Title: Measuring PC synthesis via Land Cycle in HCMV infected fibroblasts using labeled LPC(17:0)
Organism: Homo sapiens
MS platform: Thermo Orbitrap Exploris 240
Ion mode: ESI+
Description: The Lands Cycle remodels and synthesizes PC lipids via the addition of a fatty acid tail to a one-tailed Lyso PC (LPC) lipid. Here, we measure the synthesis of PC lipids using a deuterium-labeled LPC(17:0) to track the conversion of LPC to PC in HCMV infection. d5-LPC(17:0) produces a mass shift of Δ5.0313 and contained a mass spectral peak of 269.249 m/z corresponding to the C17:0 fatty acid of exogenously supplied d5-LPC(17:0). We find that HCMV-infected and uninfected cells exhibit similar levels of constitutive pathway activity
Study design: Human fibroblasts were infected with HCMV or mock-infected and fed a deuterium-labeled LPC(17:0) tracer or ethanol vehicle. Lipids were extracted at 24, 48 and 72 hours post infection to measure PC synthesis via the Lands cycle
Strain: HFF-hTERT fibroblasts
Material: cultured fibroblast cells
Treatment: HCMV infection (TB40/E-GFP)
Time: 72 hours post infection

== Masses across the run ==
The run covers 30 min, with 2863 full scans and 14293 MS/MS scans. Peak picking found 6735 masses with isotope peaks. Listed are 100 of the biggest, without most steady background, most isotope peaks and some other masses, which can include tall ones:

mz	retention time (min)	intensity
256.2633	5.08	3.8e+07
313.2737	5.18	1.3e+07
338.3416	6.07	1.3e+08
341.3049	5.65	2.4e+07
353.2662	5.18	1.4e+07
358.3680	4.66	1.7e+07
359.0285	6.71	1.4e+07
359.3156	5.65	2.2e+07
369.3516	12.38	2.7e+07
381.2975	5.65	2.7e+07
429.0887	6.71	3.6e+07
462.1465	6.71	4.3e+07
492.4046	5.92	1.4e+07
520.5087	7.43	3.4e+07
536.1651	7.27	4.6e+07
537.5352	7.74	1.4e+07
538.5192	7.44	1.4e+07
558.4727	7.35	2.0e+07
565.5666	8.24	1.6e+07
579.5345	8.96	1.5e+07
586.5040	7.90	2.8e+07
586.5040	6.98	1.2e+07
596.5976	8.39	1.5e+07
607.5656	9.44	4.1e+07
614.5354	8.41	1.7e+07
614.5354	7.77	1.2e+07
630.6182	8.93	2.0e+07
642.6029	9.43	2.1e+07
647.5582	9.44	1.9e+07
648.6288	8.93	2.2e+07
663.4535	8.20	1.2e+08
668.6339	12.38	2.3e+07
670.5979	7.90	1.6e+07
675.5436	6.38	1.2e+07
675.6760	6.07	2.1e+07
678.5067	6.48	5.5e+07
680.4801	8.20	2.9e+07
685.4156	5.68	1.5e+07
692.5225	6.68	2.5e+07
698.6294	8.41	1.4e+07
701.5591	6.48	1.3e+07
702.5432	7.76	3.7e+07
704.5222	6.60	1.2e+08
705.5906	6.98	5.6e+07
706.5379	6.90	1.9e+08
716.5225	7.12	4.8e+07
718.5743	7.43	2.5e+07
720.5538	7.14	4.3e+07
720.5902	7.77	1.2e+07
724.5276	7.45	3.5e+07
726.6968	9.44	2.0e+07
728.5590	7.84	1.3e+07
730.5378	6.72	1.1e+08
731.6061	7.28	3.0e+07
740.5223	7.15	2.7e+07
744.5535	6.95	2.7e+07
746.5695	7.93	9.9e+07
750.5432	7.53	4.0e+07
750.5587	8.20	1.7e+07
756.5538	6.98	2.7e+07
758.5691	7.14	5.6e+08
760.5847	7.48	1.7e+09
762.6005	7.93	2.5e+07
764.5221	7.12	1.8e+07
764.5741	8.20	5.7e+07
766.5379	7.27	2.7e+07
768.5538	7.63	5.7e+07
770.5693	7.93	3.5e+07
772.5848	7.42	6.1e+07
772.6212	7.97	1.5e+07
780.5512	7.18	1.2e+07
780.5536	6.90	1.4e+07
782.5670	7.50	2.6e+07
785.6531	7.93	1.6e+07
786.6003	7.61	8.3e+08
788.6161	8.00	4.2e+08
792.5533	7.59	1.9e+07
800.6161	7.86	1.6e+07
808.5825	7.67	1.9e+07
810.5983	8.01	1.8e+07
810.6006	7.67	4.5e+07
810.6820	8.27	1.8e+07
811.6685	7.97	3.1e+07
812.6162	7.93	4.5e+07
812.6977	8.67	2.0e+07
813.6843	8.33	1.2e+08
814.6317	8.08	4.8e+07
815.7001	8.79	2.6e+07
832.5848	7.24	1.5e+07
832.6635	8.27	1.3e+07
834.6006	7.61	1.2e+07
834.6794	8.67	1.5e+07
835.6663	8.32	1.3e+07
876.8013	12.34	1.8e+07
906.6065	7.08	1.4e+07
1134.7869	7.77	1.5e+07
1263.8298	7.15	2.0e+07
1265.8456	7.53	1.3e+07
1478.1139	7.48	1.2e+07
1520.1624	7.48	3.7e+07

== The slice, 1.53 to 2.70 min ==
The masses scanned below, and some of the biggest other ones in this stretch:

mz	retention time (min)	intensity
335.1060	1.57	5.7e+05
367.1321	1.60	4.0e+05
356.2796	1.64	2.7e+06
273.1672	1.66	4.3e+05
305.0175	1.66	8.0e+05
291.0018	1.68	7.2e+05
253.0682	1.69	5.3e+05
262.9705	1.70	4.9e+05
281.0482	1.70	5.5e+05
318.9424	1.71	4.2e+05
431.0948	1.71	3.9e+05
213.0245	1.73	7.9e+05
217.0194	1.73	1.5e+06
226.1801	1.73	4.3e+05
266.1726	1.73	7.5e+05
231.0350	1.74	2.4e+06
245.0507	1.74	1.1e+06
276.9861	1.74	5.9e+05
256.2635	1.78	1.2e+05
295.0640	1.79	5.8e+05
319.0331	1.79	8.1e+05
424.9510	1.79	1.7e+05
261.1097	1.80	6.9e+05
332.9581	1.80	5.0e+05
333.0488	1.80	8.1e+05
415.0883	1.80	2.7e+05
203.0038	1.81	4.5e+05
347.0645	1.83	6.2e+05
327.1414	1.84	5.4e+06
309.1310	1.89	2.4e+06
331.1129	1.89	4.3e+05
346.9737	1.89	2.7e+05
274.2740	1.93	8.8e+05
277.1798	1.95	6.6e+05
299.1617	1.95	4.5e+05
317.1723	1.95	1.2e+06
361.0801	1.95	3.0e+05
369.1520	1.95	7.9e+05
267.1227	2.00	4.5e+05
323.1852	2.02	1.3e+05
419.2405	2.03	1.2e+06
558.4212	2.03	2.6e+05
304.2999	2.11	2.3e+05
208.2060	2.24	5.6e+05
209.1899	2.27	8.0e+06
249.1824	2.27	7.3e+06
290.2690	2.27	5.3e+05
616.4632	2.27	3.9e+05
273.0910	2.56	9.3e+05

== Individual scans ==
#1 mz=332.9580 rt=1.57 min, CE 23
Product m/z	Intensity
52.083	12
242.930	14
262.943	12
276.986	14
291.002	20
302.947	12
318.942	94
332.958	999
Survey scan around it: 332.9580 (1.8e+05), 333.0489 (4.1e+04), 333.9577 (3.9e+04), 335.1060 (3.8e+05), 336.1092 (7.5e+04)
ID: Ranked ion formulas (unconfirmed): C10H6ClN2O7S+ 0.39. Neutral losses: CH2O to 302.947.

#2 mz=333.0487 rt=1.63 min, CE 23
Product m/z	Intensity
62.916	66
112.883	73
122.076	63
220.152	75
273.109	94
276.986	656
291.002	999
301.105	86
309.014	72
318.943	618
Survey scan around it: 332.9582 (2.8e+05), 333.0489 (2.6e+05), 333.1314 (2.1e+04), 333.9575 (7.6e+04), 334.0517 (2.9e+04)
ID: Neutral losses: C3H6 to 291.002, C4H8 to 276.986. The spectrum may be mixed.

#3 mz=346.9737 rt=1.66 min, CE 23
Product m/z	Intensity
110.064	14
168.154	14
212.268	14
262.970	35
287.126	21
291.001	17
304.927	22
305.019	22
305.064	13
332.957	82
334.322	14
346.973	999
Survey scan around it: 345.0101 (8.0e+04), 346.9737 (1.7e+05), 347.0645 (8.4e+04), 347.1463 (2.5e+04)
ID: Ranked ion formulas (unconfirmed): C16H12BrO2S+ 0.15. Neutral losses: C3H6 to 304.927.

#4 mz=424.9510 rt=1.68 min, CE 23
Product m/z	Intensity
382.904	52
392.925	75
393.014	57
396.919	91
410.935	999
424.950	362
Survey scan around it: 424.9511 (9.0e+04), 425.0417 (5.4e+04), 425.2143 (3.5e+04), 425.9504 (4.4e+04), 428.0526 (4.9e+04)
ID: Likely inorganic or metal-containing ion. (p = 0.80)

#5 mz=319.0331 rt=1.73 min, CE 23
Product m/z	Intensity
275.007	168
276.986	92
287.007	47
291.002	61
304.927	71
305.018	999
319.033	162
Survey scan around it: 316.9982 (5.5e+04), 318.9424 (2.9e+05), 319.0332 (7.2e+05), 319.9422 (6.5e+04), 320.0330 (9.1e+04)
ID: Ranked ion formulas (unconfirmed): C8H15O11S+ 0.80; C12H16ClN2O2S2+ 0.11; C16H16BrO2+ 0.09. Under C8H15O11S+: assigned product ions: 305.018 C7H13O11S+, 291.002 C6H11O11S+, 287.007 C7H11O10S+, 276.986 C5H9O11S+, 275.007 C6H11O10S+.

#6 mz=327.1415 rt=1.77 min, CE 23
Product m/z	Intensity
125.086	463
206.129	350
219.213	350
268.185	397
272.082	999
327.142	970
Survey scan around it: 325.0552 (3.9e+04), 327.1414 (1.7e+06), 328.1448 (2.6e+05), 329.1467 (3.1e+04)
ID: Best ion formula, uncertain: C14H24NaO7+. This scan alone may not settle the call. Much of the strong signal is not assigned to this ion.

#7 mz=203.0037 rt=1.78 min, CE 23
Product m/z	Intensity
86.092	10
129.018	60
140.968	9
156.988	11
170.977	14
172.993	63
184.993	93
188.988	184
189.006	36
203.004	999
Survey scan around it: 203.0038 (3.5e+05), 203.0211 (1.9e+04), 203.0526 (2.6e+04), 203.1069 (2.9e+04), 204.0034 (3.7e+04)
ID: Neutral losses: H2O to 184.993, CH2O to 172.993.

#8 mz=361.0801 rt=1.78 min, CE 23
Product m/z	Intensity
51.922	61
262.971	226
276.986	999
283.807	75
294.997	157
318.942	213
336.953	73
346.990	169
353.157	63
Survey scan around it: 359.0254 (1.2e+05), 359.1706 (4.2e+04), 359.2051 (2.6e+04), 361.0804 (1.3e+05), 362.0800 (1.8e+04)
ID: Ranked ion formulas (unconfirmed): C19H22BrO2+ 0.10.

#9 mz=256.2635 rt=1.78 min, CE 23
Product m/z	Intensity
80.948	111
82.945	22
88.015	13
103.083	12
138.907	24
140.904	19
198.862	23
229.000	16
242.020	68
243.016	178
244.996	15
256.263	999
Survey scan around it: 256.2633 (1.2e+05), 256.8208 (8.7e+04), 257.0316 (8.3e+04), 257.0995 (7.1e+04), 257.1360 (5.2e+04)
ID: Best ion formula, uncertain: C16H34NO+. This scan alone may not settle the call.

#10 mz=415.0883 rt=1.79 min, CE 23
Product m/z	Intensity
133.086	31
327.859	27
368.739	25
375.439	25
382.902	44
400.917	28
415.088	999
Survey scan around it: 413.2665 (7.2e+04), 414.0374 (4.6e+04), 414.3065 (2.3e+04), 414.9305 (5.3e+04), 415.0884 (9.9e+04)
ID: Likely inorganic or metal-containing ion. (p = 0.65)

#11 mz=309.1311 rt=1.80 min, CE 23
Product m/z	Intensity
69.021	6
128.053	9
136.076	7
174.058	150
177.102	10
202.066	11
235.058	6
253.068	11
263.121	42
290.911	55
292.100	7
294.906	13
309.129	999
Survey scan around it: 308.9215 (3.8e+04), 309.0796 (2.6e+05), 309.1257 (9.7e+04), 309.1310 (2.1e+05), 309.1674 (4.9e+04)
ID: The ion is C14H22NaO6+. Another ion of the same compound would help confirm this. The spectrum may be mixed.

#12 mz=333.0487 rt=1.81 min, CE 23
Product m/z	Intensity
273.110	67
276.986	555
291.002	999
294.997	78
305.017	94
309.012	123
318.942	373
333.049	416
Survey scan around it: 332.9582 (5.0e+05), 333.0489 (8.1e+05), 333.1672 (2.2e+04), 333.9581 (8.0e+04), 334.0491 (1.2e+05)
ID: Neutral losses: C3H6 to 291.002, C4H8 to 276.986.

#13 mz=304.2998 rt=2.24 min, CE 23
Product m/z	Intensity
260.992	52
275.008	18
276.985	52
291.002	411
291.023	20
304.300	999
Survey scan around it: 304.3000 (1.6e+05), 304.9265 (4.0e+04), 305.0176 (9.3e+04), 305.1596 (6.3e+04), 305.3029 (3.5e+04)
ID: Best ion formula, uncertain: C21H38N+.

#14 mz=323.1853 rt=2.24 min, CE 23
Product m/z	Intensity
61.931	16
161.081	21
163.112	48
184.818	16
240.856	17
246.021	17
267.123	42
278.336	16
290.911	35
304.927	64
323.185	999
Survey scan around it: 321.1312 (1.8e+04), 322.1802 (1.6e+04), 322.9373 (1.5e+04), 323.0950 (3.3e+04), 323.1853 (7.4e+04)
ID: Best ion formula, uncertain: C18H27O5+. This scan alone may not settle the call.

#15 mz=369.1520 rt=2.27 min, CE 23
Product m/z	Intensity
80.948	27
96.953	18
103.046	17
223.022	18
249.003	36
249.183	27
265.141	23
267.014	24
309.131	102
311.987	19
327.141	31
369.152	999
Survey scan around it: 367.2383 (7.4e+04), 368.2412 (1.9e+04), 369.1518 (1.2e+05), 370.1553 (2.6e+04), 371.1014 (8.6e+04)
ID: Best ion formula, uncertain: C16H26NaO8+. (p = 0.80).
Annotated peaks:
  m/z 369.152 C16H26NaO8+ (precursor)
  m/z 327.141 C14H24NaO7+
  m/z 309.131 C14H22NaO6+
  m/z 265.141 C13H22NaO4+

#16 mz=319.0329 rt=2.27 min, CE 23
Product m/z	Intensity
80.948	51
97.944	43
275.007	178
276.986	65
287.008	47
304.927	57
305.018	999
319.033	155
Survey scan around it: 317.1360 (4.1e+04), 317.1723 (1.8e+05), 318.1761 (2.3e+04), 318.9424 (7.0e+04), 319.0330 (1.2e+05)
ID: Ranked ion formulas (unconfirmed): C11H12ClN2O7+ 0.47.

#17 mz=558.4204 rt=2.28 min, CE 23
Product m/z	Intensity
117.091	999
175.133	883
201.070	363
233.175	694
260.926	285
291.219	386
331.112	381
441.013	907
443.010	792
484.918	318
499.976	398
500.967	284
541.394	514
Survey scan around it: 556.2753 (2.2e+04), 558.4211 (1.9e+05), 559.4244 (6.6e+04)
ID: Best ion formula, uncertain: C27H60NO10+. This scan alone may not settle the call.

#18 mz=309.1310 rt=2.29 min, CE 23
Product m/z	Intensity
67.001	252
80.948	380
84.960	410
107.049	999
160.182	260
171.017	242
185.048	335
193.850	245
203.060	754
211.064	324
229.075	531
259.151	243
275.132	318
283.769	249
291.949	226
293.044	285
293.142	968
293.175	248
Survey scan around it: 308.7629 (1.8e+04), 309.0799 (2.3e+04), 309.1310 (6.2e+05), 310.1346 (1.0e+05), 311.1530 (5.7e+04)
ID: Best ion formula, uncertain: C14H22NaO6+. Possibly formed in the source. Much of the strong signal is not assigned to this ion.

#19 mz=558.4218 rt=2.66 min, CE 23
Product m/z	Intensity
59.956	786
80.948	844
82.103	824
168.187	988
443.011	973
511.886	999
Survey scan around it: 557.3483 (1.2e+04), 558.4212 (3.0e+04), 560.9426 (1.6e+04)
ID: The ion is C27H60NO10+. This scan alone may not settle the call. Much of the strong signal is not assigned to this ion.

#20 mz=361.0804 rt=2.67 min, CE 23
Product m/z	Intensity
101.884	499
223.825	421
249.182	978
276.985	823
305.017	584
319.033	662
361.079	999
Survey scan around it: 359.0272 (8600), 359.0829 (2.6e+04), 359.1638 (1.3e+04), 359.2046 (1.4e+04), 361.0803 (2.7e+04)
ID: Likely metal adduct ion. This scan alone may not settle the call. (p = 0.74)

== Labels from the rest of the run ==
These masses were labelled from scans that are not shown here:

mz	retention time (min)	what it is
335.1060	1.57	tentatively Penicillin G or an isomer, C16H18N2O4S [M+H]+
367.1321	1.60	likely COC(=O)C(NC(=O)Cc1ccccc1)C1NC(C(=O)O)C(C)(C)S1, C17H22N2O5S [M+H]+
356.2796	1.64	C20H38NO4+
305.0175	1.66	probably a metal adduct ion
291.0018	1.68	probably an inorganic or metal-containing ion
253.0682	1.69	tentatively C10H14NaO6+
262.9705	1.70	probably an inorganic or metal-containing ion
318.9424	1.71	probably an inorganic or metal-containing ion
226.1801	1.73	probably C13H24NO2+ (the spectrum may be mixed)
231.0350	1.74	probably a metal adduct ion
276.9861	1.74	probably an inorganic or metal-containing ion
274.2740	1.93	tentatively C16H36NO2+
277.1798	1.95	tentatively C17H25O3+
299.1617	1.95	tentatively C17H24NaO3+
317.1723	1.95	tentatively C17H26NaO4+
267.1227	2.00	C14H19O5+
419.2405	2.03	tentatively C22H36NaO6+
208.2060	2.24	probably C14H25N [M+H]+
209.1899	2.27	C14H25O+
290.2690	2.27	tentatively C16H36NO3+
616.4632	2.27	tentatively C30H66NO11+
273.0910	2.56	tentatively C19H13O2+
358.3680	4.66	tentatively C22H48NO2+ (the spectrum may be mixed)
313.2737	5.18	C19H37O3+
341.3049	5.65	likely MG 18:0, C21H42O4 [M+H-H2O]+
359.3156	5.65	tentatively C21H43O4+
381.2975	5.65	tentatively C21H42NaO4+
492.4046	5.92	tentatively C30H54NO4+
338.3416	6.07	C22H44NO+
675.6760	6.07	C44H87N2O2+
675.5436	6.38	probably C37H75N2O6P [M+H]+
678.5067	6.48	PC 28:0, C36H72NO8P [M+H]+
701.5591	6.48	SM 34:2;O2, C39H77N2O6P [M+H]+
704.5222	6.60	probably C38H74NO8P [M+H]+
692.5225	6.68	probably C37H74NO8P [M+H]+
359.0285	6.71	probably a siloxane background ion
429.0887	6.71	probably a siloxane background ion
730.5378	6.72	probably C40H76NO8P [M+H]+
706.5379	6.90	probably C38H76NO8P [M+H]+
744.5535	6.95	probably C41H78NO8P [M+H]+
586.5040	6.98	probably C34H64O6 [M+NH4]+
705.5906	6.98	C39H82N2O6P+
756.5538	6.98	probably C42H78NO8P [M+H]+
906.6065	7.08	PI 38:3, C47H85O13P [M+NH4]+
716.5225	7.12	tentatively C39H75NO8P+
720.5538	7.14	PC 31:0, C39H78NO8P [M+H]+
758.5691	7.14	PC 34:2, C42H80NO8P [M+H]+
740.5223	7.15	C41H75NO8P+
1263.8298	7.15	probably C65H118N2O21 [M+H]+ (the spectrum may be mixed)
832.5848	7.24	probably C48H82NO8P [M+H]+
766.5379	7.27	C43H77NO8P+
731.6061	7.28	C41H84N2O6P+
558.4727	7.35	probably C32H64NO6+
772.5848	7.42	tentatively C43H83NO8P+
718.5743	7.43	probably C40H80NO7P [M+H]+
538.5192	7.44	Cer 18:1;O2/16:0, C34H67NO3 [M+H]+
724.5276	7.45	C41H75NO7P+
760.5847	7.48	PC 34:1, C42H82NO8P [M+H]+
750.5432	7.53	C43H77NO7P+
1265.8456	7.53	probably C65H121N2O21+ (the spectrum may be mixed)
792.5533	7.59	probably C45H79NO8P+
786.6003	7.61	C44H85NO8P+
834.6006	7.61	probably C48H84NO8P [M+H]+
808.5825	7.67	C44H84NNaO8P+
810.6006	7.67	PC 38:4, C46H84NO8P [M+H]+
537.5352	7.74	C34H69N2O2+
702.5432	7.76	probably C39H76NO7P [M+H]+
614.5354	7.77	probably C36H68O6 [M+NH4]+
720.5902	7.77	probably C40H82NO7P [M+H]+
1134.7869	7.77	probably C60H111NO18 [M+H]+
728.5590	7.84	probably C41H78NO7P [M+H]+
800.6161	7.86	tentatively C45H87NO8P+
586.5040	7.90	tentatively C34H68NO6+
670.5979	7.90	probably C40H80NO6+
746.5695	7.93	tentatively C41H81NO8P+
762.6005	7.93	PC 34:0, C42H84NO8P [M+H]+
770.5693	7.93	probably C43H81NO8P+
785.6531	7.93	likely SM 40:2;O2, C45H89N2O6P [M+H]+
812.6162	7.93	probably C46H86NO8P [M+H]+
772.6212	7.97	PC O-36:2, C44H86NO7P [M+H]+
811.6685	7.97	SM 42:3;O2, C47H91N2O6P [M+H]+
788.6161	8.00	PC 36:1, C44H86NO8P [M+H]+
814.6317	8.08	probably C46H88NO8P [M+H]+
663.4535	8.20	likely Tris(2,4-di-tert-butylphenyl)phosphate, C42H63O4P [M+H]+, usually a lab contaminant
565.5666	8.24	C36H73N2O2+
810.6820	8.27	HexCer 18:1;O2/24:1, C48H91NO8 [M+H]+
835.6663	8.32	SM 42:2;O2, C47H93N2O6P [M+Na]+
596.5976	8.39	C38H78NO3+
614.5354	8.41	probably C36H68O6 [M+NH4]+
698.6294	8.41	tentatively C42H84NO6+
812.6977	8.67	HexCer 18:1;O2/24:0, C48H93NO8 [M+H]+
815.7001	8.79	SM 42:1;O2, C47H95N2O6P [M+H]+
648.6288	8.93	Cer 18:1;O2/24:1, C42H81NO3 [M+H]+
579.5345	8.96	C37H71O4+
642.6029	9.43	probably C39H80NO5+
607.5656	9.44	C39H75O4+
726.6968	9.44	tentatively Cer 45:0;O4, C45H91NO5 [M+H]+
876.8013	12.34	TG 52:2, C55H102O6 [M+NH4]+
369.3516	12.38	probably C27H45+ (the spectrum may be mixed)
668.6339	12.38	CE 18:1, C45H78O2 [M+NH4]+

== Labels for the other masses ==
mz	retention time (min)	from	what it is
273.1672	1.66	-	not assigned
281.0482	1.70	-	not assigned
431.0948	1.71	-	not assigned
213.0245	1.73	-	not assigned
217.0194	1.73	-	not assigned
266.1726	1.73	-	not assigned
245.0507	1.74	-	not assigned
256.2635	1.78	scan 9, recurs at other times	tentatively C16H34NO+ (perhaps background, or a peak's tail)
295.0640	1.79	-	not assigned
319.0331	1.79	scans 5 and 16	not assigned
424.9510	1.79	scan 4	probably an inorganic or metal-containing ion
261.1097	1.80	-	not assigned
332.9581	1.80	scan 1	not assigned
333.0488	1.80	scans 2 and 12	not assigned
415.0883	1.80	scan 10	probably an inorganic or metal-containing ion
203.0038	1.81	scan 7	not assigned
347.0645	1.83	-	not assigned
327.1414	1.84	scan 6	tentatively C14H24NaO7+ (the spectrum may be mixed)
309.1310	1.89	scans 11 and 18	probably C14H22NaO6+ (the spectrum may be mixed)
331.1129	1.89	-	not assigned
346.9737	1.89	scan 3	not assigned
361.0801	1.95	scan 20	probably a metal adduct ion
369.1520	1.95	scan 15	tentatively C16H26NaO8+
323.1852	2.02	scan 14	tentatively C18H27O5+
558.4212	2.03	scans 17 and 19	tentatively C27H60NO10+
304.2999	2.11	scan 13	tentatively C21H38N+
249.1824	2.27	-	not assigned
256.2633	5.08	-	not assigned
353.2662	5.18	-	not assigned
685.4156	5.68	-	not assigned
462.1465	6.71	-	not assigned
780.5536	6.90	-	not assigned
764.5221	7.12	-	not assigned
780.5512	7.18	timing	probably [M+Na]+ of the molecule that gives 758.5691 (PC 34:2)
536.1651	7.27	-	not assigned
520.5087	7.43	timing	probably [M+H-H2O]+ of the molecule that gives 538.5192 (Cer 18:1;O2/16:0)
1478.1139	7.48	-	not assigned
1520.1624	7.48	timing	probably [2M+H]+ of the molecule that gives 760.5847 (PC 34:1)
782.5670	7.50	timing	probably [M+Na]+ of the molecule that gives 760.5847 (PC 34:1)
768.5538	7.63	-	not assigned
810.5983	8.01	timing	probably [M+Na]+ of the molecule that gives 788.6161 (PC 36:1)
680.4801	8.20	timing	probably [M+NH4]+ of the molecule that gives 663.4535 (likely Tris(2,4-di-tert-butylphenyl)phosphate), usually a lab contaminant
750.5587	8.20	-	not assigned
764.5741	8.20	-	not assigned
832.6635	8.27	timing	probably [M+Na]+ of the molecule that gives 810.6820 (HexCer 18:1;O2/24:1)
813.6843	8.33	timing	probably [M+H]+ of the molecule that gives 835.6663 (SM 42:2;O2)
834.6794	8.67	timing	probably [M+Na]+ of the molecule that gives 812.6977 (HexCer 18:1;O2/24:0)
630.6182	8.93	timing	probably [M+H-H2O]+ of the molecule that gives 648.6288 (Cer 18:1;O2/24:1)
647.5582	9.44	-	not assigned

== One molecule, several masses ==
- At 7.14 min, 2 masses probably come from one molecule, PC 34:2 (C42H80NO8P): 758.5691 [M+H]+ and 780.5512 [M+Na]+.
- At 7.44 min, 2 masses probably come from one molecule, Cer 18:1;O2/16:0 (C34H67NO3): 538.5192 [M+H]+ and 520.5087 [M+H-H2O]+.
- At 7.48 min, 3 masses probably come from one molecule, PC 34:1 (C42H82NO8P): 760.5847 [M+H]+, 782.5670 [M+Na]+ and 1520.1624 [2M+H]+.
- At 8.00 min, 2 masses probably come from one molecule, PC 36:1 (C44H86NO8P): 788.6161 [M+H]+ and 810.5983 [M+Na]+.
- At 8.20 min, 2 masses probably come from one molecule, likely Tris(2,4-di-tert-butylphenyl)phosphate (C42H63O4P), usually a lab contaminant: 663.4535 [M+H]+ and 680.4801 [M+NH4]+.
- At 8.27 min, 2 masses probably come from one molecule, HexCer 18:1;O2/24:1 (C48H91NO8): 810.6820 [M+H]+ and 832.6635 [M+Na]+.
- At 8.32 min, 2 masses probably come from one molecule, SM 42:2;O2 (C47H93N2O6P): 835.6663 [M+Na]+ and 813.6843 [M+H]+.
- At 8.67 min, 2 masses probably come from one molecule, HexCer 18:1;O2/24:0 (C48H93NO8): 812.6977 [M+H]+ and 834.6794 [M+Na]+.
- At 8.93 min, 2 masses probably come from one molecule, Cer 18:1;O2/24:1 (C42H81NO3): 648.6288 [M+H]+ and 630.6182 [M+H-H2O]+.